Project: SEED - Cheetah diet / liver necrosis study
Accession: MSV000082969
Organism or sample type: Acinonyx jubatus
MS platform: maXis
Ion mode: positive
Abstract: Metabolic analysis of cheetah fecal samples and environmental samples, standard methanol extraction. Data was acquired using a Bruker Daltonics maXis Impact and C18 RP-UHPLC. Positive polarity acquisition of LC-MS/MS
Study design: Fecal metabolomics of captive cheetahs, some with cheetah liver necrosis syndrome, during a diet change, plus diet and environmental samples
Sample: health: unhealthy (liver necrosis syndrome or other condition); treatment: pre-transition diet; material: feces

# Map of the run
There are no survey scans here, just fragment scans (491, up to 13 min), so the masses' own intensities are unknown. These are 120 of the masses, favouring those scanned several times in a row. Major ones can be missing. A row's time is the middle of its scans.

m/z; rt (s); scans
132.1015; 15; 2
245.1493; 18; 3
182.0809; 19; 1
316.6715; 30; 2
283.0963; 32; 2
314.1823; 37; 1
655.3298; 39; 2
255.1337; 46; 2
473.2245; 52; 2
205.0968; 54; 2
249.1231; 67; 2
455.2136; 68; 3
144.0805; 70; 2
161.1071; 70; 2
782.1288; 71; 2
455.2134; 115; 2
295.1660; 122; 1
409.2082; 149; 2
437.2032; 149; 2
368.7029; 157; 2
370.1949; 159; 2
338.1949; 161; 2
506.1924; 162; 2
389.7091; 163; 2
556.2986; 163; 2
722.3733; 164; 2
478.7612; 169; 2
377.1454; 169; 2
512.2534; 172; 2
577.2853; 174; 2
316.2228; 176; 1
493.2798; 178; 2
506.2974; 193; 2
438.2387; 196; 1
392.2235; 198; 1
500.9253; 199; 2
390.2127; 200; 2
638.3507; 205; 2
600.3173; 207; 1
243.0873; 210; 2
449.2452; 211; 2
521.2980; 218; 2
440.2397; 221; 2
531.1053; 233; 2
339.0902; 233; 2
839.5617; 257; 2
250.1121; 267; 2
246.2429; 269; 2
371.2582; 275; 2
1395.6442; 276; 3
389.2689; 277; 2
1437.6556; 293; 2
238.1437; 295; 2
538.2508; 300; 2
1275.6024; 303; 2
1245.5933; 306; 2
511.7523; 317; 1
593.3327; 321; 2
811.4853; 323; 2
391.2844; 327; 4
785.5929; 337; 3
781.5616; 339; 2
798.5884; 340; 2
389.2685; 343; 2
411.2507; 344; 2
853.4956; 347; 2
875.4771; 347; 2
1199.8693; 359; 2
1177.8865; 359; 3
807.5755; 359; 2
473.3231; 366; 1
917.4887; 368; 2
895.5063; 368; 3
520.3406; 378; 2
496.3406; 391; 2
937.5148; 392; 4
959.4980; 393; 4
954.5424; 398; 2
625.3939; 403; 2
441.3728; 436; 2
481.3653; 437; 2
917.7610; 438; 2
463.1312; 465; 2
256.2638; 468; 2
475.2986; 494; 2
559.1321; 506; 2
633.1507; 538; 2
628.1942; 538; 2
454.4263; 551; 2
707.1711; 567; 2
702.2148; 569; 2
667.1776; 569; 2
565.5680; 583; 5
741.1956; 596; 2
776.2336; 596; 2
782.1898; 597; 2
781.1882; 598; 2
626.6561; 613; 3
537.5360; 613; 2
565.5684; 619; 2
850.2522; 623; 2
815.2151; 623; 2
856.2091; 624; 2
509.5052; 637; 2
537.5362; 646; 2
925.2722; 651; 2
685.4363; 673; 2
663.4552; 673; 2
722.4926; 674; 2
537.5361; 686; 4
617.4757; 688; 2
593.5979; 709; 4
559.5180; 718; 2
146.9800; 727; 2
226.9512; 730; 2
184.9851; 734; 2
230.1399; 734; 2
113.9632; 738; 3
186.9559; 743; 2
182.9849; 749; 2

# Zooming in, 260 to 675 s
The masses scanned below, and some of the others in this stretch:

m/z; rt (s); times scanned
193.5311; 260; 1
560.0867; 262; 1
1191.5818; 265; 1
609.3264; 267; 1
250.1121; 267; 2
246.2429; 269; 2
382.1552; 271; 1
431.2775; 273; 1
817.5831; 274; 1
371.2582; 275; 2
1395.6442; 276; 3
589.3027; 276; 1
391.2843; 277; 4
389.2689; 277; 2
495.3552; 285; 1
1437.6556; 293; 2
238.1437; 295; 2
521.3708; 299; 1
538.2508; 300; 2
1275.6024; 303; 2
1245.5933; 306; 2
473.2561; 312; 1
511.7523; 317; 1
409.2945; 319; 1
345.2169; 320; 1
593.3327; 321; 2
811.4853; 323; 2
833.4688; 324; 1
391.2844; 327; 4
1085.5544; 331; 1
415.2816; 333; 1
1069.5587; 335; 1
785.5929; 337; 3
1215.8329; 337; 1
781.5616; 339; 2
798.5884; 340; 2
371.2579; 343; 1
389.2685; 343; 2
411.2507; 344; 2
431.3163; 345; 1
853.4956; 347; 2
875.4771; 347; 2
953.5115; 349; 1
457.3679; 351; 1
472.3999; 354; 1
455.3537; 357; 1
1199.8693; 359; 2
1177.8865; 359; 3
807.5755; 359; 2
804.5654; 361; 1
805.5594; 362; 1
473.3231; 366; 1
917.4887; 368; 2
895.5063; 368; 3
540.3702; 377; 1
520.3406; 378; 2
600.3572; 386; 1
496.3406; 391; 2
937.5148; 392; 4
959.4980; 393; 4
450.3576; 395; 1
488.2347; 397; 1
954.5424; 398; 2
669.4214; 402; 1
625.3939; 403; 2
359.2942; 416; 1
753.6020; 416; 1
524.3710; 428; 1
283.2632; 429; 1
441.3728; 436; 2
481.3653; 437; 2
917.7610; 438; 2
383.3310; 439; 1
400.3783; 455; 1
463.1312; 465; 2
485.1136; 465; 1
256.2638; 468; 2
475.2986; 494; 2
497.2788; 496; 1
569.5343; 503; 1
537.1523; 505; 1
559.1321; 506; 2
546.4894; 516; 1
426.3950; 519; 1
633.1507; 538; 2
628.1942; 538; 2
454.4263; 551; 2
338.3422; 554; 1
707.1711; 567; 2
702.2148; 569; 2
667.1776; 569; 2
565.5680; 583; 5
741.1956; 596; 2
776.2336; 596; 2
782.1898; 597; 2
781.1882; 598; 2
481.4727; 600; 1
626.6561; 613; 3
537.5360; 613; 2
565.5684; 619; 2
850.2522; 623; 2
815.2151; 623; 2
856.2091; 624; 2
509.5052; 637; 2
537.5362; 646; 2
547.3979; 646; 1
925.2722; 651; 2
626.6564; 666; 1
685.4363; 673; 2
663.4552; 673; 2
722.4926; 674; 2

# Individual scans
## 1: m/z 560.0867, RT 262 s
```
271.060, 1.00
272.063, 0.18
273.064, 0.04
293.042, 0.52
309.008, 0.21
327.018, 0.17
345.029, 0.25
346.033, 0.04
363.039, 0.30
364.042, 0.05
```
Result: No formula scored well. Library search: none.

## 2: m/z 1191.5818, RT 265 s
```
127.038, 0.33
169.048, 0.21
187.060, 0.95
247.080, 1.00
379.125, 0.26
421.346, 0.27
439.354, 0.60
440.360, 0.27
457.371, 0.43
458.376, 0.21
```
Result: The ion is C57H91O26+. This scan alone may not settle the call. Confidence 0.90.
Assigned peaks: 127.038 C6H7O3+; 169.048 C8H9O4+; 187.060 C8H11O5+; 247.080 C10H15O7+; 421.346 C30H45O+

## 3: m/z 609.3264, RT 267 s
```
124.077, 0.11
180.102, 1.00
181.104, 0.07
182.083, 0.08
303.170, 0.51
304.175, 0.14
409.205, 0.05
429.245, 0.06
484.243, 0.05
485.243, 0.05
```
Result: Ion C33H45N4O7+, likely [M+H]+ of C33H44N4O7; structure open. Confidence 0.86.
Assigned peaks: 180.102 C10H14NO2+; 303.170 C17H23N2O3+; 484.243 C26H34N3O6+; 485.243 C30H33N2O4+

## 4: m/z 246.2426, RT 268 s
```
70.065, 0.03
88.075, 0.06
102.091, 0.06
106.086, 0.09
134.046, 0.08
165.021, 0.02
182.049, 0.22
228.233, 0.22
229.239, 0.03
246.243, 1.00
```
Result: The ion is C14H32NO2+.

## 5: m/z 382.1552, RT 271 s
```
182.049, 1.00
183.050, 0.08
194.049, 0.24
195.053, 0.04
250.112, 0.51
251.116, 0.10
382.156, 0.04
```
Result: Likely CSc1nc(NCC=C(C)C)c2ncn(C3OC(CO)C(O)C3O)c2n1 (C16H23N5O4S, [M+H]+). Confidence 0.74.
Assigned peaks: 182.049 C6H8N5S+; 250.112 C11H16N5S+ from *n1cnc2c(NCC=C(C)C)nc(SC)nc21; 382.156 C16H24N5O4S+ precursor
Ranked candidates for C16H23N5O4S [M+H]+: CSc1nc(NCC=C(C)C)c2ncn(C3OC(CO)C(O)C3O)c2n1: 0.74; not listed: 0.26

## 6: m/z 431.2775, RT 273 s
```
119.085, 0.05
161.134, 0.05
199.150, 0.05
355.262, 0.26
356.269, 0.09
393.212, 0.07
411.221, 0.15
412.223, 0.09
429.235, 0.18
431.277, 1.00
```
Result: Best ion formula, uncertain: C24H40NaO5+.

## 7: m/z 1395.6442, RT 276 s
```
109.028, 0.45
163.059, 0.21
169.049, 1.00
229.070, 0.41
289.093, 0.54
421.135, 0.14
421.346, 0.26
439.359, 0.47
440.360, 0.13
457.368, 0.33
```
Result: Low-mass fragments fit 109.028 C6H5O2+. No formula scored well. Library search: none.

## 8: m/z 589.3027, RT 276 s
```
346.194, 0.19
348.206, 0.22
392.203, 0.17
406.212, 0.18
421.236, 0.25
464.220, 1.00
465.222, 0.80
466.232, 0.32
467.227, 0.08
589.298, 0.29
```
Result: Ion C33H41N4O6+, likely [M+H]+ of C33H40N4O6; structure open. Confidence 0.86.
Assigned peaks: 348.206 C22H26N3O+; 406.212 C24H28N3O3+; 464.220 C31H30NO3+; 466.232 C26H32N3O5+; 589.298 C33H41N4O6+ precursor
Ranked candidates for C33H40N4O6 [M+H]+: CC=C1C(=CC2=NC(=Cc3[nH]c(CC4NC(=O)C(CC)=C4C)c(C)c3CCC(=O)O)C(CCC(=O)O)=C2C)NC(=O)C1C (in silico): 0.13; not listed: 0.87

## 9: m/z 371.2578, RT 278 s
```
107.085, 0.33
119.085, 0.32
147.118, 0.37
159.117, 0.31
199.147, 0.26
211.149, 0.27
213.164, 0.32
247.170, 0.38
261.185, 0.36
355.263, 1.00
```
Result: The ion is C24H35O3+. Confidence 1.00.
Assigned peaks: 107.085 C8H11+; 119.085 C9H11+; 159.117 C12H15+; 199.147 C15H19+; 213.164 C16H21+; 247.170 C16H23O2+; 261.185 C17H25O2+

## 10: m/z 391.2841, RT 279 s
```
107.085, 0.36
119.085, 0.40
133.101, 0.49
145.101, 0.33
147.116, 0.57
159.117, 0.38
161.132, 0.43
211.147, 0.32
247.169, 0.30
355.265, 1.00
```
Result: Ion C24H39O4+, likely [M+H]+ of C24H38O4; structure open. Confidence 0.77.
Assigned peaks: 107.085 C8H11+; 119.085 C9H11+; 133.101 C10H13+; 145.101 C11H13+; 147.116 C11H15+; 159.117 C12H15+; 161.132 C12H17+; 211.147 C16H19+; 247.169 C16H23O2+
Ranked candidates: CC(CCC(=O)O)C1CCC2C3CC(=O)C4CC(O)CCC4(C)C3CCC12C as [M+H]+: 0.16; 3beta,7beta-Dihydroxychol-5-en-24-oic Acid, CC(CCC(=O)O)C1CCC2C3C(O)C=C4CC(O)CCC4(C)C3CCC12C as [M+H]+: 0.06; Muricholic acid, CC(CCC(=O)O)C1CCC2C3C(O)C(O)C4CC(O)CCC4(C)C3CCC12C as [M+H-H2O]+: 0.04; 12alpha-hydroxy-3-oxo-5beta-cholan-24-oate, CC(CCC(=O)O)C1CCC2C3CCC4CC(=O)CCC4(C)C3CC(O)C12C as [M+H]+: 0.04; not listed: 0.70

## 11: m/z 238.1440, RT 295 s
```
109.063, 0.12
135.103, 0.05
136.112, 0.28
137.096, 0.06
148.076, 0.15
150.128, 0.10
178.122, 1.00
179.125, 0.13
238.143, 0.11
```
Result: Ion C13H20NO3+, likely [M+H]+ of C13H19NO3; structure open. Confidence 0.86.
Assigned peaks: 136.112 C9H14N+; 137.096 C9H13O+; 148.076 C9H10NO+; 150.128 C10H16N+; 178.122 C11H16NO+; 238.143 C13H20NO3+ precursor

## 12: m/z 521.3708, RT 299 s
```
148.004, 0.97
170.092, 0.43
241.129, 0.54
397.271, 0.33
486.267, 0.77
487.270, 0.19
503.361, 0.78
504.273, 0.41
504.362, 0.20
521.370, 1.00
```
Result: Ion C28H49N4O5+, likely [M+H]+ of C28H48N4O5; structure open.

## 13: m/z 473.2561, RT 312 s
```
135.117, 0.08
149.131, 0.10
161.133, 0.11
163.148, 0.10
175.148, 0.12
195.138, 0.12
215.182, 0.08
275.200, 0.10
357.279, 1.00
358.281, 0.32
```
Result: The ion is C24H41O7S+. Much of the strong signal is not assigned to this ion.

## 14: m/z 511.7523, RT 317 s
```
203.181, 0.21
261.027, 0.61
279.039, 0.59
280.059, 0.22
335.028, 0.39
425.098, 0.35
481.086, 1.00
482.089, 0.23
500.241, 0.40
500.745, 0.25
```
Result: No formula scored well. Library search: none.

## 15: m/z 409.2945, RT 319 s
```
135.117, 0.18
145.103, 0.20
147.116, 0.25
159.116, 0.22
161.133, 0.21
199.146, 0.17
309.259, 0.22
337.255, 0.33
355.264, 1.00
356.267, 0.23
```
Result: The ion is C24H41O5+.

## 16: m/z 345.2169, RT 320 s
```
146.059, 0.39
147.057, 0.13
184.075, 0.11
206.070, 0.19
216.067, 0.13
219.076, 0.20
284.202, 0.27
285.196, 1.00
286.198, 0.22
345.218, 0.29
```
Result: Ion C20H29N2O3+, likely [M+H]+ of C20H28N2O3; structure open. Confidence 0.85.
Assigned peaks: 146.059 C9H8NO+; 184.075 C12H10NO+; 219.076 C11H11N2O3+; 284.202 C19H26NO+; 285.196 C18H25N2O+; 345.218 C20H29N2O3+ precursor

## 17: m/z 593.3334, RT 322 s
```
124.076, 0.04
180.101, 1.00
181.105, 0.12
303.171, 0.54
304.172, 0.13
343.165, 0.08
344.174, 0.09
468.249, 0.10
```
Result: [M+H]+ of C33H44N4O6; best candidate, uncertain: Urobilinogen, CCC1=C(C)C(Cc2[nH]c(Cc3[nH]c(CC4NC(=O)C(C)=C4CC)c(C)c3CCC(=O)O)c(CCC(=O)O)c2C)NC1=O. Confidence 0.65.
Assigned peaks: 124.076 C7H10NO+; 180.101 C10H14NO2+; 303.171 C20H21N3+•; 343.165 C19H23N2O4+; 344.174 C22H22N3O+; 468.249 C26H34N3O5+
Ranked candidates for C33H44N4O6 [M+H]+: Urobilinogen, CCC1=C(C)C(Cc2[nH]c(Cc3[nH]c(CC4NC(=O)C(C)=C4CC)c(C)c3CCC(=O)O)c(CCC(=O)O)c2C)NC1=O: 0.65; CCC1=C(C)C(Cc2[nH]c(Cc3[nH]c(CC4NC(=O)C(CC)=C4C)c(C)c3CCC(=O)O)c(CCC(=O)O)c2C)NC1=O: 0.06; not listed: 0.29

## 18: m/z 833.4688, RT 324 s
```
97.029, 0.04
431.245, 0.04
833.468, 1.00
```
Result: The ion is C43H70NaO14+. This ion alone may not settle the call.

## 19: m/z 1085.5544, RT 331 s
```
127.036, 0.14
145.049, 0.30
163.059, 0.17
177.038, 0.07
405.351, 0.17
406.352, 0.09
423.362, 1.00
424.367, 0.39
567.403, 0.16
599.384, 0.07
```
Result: Tentatively CC1=C(O)C(=O)CC(OC2CC(C)(C)CC3C4=CCC5C6(C)CCC(OC7OC(C(=O)O)C(O)C(O)C7OC7OC(CO)C(O)C(O)C7OC7OC(CO)C(O)C(O)C7O)C(C)(CO)C6CCC5(C)C4(C)CCC23C)O1 or a related isomer (C54H84O22, [M+H]+). Confidence 0.69. Class: Prenol lipids.
Assigned peaks: 145.049 C6H9O4+; 163.059 C6H11O5+; 177.038 C6H9O6+; 405.351 C30H45+; 423.362 C30H47O+

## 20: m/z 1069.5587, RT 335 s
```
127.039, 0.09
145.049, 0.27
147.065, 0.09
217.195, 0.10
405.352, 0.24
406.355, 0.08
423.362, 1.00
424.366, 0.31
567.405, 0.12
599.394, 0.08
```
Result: [M+H]+ of C54H84O21; probably Soyasaponin bg, CC1=C(O)C(=O)CC(OC2CC(C)(C)CC3C4=CCC5C6(C)CCC(OC7OC(C(=O)O)C(O)C(O)C7OC7OC(CO)C(O)C(O)C7OC7OC(C)C(O)C(O)C7O)C(C)(CO)C6CCC5(C)C4(C)CCC23C)O1 or a near isomer. Confidence 0.72.
Assigned peaks: 127.039 C6H7O3+; 145.049 C6H9O4+; 147.065 C6H11O4+; 217.195 C16H25+; 405.352 C30H45+; 423.362 C30H47O+; 599.394 C36H55O7+

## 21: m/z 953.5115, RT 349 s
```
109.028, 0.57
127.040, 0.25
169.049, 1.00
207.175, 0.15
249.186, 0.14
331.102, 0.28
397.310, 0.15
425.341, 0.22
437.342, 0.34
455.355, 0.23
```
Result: Best ion formula, uncertain: C49H77O18+. Confidence 0.85.
Assigned peaks: 109.028 C6H5O2+; 127.040 C6H7O3+; 169.049 C8H9O4+; 207.175 C14H23O+; 249.186 C16H25O2+; 331.102 C14H19O9+; 397.310 C27H41O2+; 425.341 C29H45O2+; 437.342 C30H45O2+

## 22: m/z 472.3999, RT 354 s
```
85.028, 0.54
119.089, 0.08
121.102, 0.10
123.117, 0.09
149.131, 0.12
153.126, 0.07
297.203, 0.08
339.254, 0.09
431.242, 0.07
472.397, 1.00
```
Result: Best ion formula, uncertain: C27H54NO5+.

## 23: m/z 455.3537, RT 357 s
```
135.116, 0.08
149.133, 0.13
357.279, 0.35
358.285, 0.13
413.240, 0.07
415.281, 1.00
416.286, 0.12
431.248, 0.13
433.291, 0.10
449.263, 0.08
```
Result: Low-mass fragments fit 149.133 C11H17+, 135.116 C10H15+. No formula scored well. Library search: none.

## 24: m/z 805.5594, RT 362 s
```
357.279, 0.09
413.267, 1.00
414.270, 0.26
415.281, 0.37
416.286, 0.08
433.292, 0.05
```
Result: Tentatively CC(CCC(=O)O)C1CCC2C3C(O)CC4CC(OC(=O)CCC(C)C5CCC6C7C(O)CC8CC(O)CCC8(C)C7CC(O)C56C)CCC4(C)C3CCC12C or a related isomer (C48H78O8, [M+Na]+). This ion alone may not settle the call. Confidence 0.51.
Assigned peaks: 357.279 C24H37O2+; 415.281 C24H40NaO4+

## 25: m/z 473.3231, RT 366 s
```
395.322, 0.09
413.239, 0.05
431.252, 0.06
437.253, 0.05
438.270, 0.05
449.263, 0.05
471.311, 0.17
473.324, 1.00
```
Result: Best ion formula, uncertain: C27H46NaO5+. This scan alone may not settle the call.

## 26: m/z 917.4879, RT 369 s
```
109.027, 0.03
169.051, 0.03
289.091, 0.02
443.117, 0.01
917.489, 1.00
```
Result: Ion C47H74NaO16+, likely [M+Na]+ of C47H74O16; structure open. This ion alone may not settle the call. Confidence 0.74.
Assigned peaks: 109.027 C6H5O2+; 289.091 C12H17O8+; 917.489 C47H74NaO16+ precursor

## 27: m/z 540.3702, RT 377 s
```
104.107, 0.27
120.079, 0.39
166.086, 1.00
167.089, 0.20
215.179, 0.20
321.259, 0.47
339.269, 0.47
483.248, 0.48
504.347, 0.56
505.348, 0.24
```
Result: [M+H]+ of C33H49NO5; probably Phe-DCA, CC(CCC(=O)NC(Cc1ccccc1)C(=O)O)C1CCC2C3CCC4CC(O)CCC4(C)C3CC(O)C12C or a near isomer. This scan alone may not settle the call. Confidence 0.85.
Assigned peaks: 104.107 C5H14NO+; 166.086 C9H12NO2+; 215.179 C16H23+; 321.259 C24H33+; 339.269 C24H35O+; 504.347 C33H46NO3+
Ranked candidates for C33H49NO5 [M+H]+: Phe-DCA, CC(CCC(=O)NC(Cc1ccccc1)C(=O)O)C1CCC2C3CCC4CC(O)CCC4(C)C3CC(O)C12C: 0.29; Phenylalanine conjugated chenodeoxycholic acid, CC(CCC(=O)NC(Cc1ccccc1)C(=O)O)C1CCC2C3C(O)CC4CC(O)CCC4(C)C3CCC12C: 0.07; not listed: 0.64

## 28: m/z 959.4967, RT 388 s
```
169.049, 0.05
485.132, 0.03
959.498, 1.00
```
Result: Ion C49H76NaO17+, likely [M+Na]+ of C49H76O17; structure open. This ion alone may not settle the call. Confidence 0.92.
Assigned peaks: 169.049 C8H9O4+; 959.498 C49H76NaO17+ precursor

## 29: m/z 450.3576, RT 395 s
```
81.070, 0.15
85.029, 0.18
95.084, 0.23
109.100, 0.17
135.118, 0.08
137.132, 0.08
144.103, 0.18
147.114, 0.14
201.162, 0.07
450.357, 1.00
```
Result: The ion is C27H48NO4+. This scan alone may not settle the call. Confidence 0.96.
Assigned peaks: 81.070 C6H9+; 85.029 C4H5O2+; 95.084 C7H11+; 109.100 C8H13+; 137.132 C10H17+; 450.357 C27H48NO4+ precursor

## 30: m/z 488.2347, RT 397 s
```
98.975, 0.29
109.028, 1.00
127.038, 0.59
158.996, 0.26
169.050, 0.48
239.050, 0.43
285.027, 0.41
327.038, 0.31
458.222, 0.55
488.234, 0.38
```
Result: Precursor loses CH2O to 458.222. No formula scored well. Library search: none.

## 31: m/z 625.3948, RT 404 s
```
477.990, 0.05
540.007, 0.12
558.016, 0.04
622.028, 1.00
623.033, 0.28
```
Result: Best ion formula, uncertain: C34H57O10+. The call may need more than this one scan. Much of the strong signal is not assigned to this ion.

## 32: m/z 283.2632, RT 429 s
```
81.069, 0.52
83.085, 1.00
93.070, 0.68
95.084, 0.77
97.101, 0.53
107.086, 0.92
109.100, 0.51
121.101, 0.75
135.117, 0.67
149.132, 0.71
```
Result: Ion C18H35O2+, likely [M+H]+ of C18H34O2; structure open. Confidence 0.85. Class: Fatty Acyls.
Assigned peaks: 81.069 C6H9+; 83.085 C6H11+; 93.070 C7H9+; 97.101 C7H13+; 107.086 C8H11+; 109.100 C8H13+; 121.101 C9H13+; 135.117 C10H15+; 149.132 C11H17+

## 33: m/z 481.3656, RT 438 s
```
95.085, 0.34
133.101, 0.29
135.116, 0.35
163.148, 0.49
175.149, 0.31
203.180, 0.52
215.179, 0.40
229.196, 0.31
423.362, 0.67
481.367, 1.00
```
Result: Ion C30H50NaO3+, likely [M+Na]+ of C30H50O3; structure open. Confidence 0.87.
Assigned peaks: 95.085 C7H11+; 133.101 C10H13+; 135.116 C10H15+; 163.148 C12H19+; 175.149 C13H19+; 203.180 C15H23+; 215.179 C16H23+; 229.196 C17H25+; 423.362 C30H47O+; 481.367 C30H50NaO3+ precursor

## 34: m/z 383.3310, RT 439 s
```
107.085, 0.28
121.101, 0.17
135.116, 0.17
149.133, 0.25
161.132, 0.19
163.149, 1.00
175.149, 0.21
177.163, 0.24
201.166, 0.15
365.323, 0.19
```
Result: Ion C27H43O+, likely [M+H]+ of C27H42O; structure open. Confidence 0.76. Class: Steroids and steroid derivatives. This scan alone may not settle the call.
Assigned peaks: 107.085 C8H11+; 121.101 C9H13+; 135.116 C10H15+; 161.132 C12H17+; 163.149 C12H19+; 175.149 C13H19+; 177.163 C13H21+

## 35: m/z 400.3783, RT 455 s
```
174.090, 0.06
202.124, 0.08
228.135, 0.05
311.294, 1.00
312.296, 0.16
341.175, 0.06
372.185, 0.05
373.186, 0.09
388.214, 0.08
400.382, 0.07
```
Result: The ion is C24H50NO3+. This scan alone may not settle the call. Confidence 0.96.
Assigned peaks: 311.294 C20H39O2+; 400.382 C24H50NO3+ precursor

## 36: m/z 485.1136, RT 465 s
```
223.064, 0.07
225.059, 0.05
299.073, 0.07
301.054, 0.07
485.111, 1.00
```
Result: Best ion formula, uncertain: C23H21F3N2NaO3S+. This ion alone may not settle the call. Confidence 0.86.
Assigned peaks: 299.073 C17H15O3S+; 485.111 C23H21F3N2NaO3S+ precursor

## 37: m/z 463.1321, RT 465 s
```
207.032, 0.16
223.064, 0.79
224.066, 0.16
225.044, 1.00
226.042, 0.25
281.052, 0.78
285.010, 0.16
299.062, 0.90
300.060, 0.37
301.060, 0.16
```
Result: No formula scored well. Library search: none.

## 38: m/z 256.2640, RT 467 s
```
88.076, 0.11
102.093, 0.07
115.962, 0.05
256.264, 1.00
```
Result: Ion C16H34NO+, likely [M+H]+ of C16H33NO; structure open.

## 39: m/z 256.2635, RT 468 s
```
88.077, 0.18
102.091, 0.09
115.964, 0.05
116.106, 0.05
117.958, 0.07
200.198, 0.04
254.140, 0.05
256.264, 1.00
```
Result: Ion C16H34NO+, likely [M+H]+ of C16H33NO; structure open.

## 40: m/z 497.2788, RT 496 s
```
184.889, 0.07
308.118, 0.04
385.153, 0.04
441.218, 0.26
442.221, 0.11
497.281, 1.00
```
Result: [M+Na]+ of C28H43O4P; best candidate, uncertain: bis(2,4-ditert-butylphenyl) hydrogen phosphate, CC(C)(C)c1ccc(OP(=O)(O)Oc2ccc(C(C)(C)C)cc2C(C)(C)C)c(C(C)(C)C)c1. This ion alone may not settle the call. Confidence 0.54.
Assigned peaks: 385.153 C20H27NaO4P+; 441.218 C24H35NaO4P+; 497.281 C28H43NaO4P+ precursor

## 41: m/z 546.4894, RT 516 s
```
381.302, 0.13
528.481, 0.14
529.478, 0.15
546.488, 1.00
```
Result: The ion is C35H64NO3+. This scan alone may not settle the call.

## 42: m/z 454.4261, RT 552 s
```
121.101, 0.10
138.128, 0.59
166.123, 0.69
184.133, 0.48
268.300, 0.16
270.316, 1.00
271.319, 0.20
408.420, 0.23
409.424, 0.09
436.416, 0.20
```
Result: Tentatively 10-(octadecylamino)-10-oxodecanoic acid, CCCCCCCCCCCCCCCCCCNC(=O)CCCCCCCCC(=O)O or a related isomer (C28H55NO3, [M+H]+). Confidence 0.69.
Assigned peaks: 121.101 C9H13+; 138.128 C9H16N+; 166.123 C10H16NO+; 184.133 C10H18NO2+; 268.300 C18H38N+; 270.316 C18H40N+; 408.420 C27H54NO+; 436.416 C28H54NO2+

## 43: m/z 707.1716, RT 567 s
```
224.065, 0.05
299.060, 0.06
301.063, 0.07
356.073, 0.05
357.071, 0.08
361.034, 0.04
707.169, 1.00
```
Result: Reads as siloxane background ion. This scan alone may not settle the call. Confidence 0.89.

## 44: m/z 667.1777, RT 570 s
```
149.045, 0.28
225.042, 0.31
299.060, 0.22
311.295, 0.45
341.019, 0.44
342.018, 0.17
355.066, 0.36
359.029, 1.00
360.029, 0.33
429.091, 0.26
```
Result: Reads as siloxane background ion. Confidence 0.95.

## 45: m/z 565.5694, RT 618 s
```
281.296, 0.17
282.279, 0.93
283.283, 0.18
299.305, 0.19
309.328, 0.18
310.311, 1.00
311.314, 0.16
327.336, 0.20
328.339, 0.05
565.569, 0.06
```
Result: [M+H]+ of C36H72N2O2; probably N-[2-(hexadecanoylamino)ethyl]octadecanamide, CCCCCCCCCCCCCCCCCC(=O)NCCNC(=O)CCCCCCCCCCCCCCC or a near isomer. Confidence 0.73. Class: Fatty Acyls.
Assigned peaks: 281.296 C18H37N2+; 282.279 C18H36NO+; 299.305 C18H39N2O+; 310.311 C20H40NO+; 327.336 C20H43N2O+; 565.569 C36H73N2O2+ precursor

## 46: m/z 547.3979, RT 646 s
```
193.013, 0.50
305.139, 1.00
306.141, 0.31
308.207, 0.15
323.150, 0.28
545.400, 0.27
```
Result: The ion is C33H55O6+. This scan alone may not settle the call.

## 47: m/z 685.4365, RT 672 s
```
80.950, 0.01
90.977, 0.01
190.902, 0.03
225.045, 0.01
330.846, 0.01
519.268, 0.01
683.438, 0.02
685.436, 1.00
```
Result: Reads as siloxane background ion. This scan alone may not settle the call. Confidence 0.93.

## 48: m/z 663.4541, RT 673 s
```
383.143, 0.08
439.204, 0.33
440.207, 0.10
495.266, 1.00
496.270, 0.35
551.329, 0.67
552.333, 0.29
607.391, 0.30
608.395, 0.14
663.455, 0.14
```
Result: Neutral formula C42H63O4P ([M+H]+); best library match Tris(2,4-di-tert-butylphenyl)phosphate, SMILES CC(C)(C)c1ccc(OP(=O)(Oc2ccc(C(C)(C)C)cc2C(C)(C)C)Oc2ccc(C(C)(C)C)cc2C(C)(C)C)c(C(C)(C)C)c1.
Assigned peaks: 439.204 C26H32O4P+; 495.266 C30H40O4P+; 551.329 C34H48O4P+; 607.391 C38H56O4P+; 663.455 C42H64O4P+ precursor

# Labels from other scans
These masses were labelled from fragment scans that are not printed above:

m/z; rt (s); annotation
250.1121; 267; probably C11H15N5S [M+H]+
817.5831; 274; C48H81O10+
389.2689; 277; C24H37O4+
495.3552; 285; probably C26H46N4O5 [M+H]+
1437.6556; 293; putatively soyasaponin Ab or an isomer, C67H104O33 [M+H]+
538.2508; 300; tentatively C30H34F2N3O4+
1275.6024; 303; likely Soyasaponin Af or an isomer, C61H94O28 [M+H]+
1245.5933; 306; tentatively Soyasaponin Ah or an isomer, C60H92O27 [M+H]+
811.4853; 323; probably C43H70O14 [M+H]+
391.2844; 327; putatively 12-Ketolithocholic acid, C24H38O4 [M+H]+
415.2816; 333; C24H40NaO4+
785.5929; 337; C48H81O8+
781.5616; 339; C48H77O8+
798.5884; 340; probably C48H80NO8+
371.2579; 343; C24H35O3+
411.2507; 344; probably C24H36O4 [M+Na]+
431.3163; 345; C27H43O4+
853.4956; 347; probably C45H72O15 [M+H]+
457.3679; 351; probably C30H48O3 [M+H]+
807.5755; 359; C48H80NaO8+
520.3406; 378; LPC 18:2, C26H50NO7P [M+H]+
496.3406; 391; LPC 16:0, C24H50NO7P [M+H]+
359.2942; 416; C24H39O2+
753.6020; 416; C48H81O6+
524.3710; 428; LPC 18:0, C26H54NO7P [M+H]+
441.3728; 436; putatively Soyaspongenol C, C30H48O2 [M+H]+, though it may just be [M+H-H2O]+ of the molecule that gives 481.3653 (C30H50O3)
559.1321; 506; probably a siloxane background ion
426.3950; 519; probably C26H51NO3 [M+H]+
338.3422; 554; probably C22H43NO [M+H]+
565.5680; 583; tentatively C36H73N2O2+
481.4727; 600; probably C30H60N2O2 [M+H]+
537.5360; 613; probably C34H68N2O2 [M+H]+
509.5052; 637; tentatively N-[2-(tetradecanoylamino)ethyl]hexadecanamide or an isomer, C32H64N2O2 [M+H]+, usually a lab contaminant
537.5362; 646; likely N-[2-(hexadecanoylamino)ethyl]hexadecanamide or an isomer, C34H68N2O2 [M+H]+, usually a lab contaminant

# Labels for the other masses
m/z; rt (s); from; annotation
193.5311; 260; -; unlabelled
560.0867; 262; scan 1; unlabelled
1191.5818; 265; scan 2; probably C57H91O26+
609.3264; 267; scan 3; probably C33H44N4O7 [M+H]+
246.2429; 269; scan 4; probably C14H32NO2+
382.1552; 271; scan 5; likely CSc1nc(NCC=C(C)C)c2ncn(C3OC(CO)C(O)C3O)c2n1, C16H23N5O4S [M+H]+
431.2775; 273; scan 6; tentatively C24H40NaO5+
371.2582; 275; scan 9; C24H35O3+
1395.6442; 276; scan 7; unlabelled
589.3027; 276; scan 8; probably C33H40N4O6 [M+H]+
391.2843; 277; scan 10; probably C24H38O4 [M+H]+
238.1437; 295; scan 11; probably C13H19NO3 [M+H]+
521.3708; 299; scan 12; probably C28H48N4O5 [M+H]+
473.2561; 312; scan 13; probably C24H41O7S+ (the spectrum may be mixed)
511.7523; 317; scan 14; unlabelled
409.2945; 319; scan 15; probably C24H41O5+
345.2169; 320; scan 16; probably C20H28N2O3 [M+H]+
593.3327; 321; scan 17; tentatively Urobilinogen, C33H44N4O6 [M+H]+
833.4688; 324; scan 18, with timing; probably [M+Na]+ of the molecule that gives 811.4853 (C43H70O14)
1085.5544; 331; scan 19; tentatively CC1=C(O)C(=O)CC(OC2CC(C)(C)CC3C4=CCC5C6(C)CCC(OC7OC(C(=O)O)C(O)C(O)C7OC7OC(CO)C(O)C(O)C7OC7OC(CO)C(O)C(O)C7O)C(C)(CO)C6CCC5(C)C4(C)CCC23C)O1 or an isomer, C54H84O22 [M+H]+
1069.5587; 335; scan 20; likely Soyasaponin bg or an isomer, C54H84O21 [M+H]+
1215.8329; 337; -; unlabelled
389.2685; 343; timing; probably [M+H]+ of the molecule that gives 411.2507 (C24H36O4)
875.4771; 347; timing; probably [M+Na]+ of the molecule that gives 853.4956 (C45H72O15)
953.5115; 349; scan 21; tentatively C49H77O18+
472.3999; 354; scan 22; tentatively C27H54NO5+
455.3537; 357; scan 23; unlabelled
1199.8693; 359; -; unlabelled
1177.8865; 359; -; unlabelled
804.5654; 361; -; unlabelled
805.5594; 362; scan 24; tentatively CC(CCC(=O)O)C1CCC2C3C(O)CC4CC(OC(=O)CCC(C)C5CCC6C7C(O)CC8CC(O)CCC8(C)C7CC(O)C56C)CCC4(C)C3CCC12C or an isomer, C48H78O8 [M+Na]+
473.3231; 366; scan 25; tentatively C27H46NaO5+
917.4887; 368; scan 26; probably C47H74O16 [M+Na]+
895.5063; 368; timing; probably [M+H]+ of the molecule that gives 917.4887 (C47H74O16)
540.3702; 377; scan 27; likely Phe-DCA or an isomer, C33H49NO5 [M+H]+
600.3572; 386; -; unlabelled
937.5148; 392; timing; probably [M+H]+ of the molecule that gives 959.4980 (C49H76O17)
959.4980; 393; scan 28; probably C49H76O17 [M+Na]+
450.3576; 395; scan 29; probably C27H48NO4+
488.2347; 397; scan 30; unlabelled
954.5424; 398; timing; probably [M+NH4]+ of the molecule that gives 959.4980 (C49H76O17)
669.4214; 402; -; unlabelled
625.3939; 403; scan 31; tentatively C34H57O10+ (the spectrum may be mixed)
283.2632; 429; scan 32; probably C18H34O2 [M+H]+
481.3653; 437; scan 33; probably C30H50O3 [M+Na]+
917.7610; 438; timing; probably [2M+H]+ of the molecule that gives 481.3653 (C30H50O3)
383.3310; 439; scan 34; probably C27H42O [M+H]+
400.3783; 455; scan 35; probably C24H50NO3+
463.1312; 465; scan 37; unlabelled
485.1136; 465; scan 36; tentatively C23H21F3N2NaO3S+
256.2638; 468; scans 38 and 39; probably C16H33NO [M+H]+
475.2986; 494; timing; probably [M+H]+ of the molecule that gives 497.2788 (C28H43O4P), usually a lab contaminant
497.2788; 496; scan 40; tentatively bis(2,4-ditert-butylphenyl) hydrogen phosphate, C28H43O4P [M+Na]+, usually a lab contaminant
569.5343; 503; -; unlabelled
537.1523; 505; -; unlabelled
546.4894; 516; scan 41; probably C35H64NO3+
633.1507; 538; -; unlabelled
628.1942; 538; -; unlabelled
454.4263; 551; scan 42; tentatively 10-(octadecylamino)-10-oxodecanoic acid or an isomer, C28H55NO3 [M+H]+, usually a lab contaminant
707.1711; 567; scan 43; probably a siloxane background ion
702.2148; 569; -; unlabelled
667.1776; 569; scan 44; probably a siloxane background ion
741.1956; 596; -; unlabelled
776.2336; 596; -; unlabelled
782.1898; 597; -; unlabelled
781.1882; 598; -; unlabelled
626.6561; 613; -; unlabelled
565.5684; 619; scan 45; likely N-[2-(hexadecanoylamino)ethyl]octadecanamide or an isomer, C36H72N2O2 [M+H]+, usually a lab contaminant
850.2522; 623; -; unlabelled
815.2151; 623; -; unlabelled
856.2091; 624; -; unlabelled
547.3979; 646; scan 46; probably C33H55O6+
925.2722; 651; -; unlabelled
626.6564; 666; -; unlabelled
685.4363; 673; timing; probably [M+Na]+ of the molecule that gives 663.4552 (putatively Tris(2,4-di-tert-butylphenyl)phosphate), usually a lab contaminant
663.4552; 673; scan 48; putatively Tris(2,4-di-tert-butylphenyl)phosphate, C42H63O4P [M+H]+, usually a lab contaminant
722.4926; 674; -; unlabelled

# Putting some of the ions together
- At 323 s, 2 masses probably come from one molecule, C43H70O14: 811.4853 [M+H]+ and 833.4688 [M+Na]+.
- At 344 s, 2 masses probably come from one molecule, C24H36O4: 411.2507 [M+Na]+ and 389.2685 [M+H]+.
- At 347 s, 2 masses probably come from one molecule, C45H72O15: 853.4956 [M+H]+ and 875.4771 [M+Na]+.
- At 368 s, 2 masses probably come from one molecule, C47H74O16: 917.4887 [M+Na]+ and 895.5063 [M+H]+.
- At 393 s, 3 masses probably come from one molecule, C49H76O17: 959.4980 [M+Na]+, 937.5148 [M+H]+ and 954.5424 [M+NH4]+.
- At 437 s, 2 masses probably come from one molecule, C30H50O3: 481.3653 [M+Na]+ and 917.7610 [2M+H]+.
- At 496 s, 2 masses probably come from one molecule, tentatively bis(2,4-ditert-butylphenyl) hydrogen phosphate (C28H43O4P), usually a lab contaminant: 497.2788 [M+Na]+ and 475.2986 [M+H]+.
- At 673 s, 2 masses probably come from one molecule, putatively Tris(2,4-di-tert-butylphenyl)phosphate (C42H63O4P), usually a lab contaminant: 663.4552 [M+H]+ and 685.4363 [M+Na]+.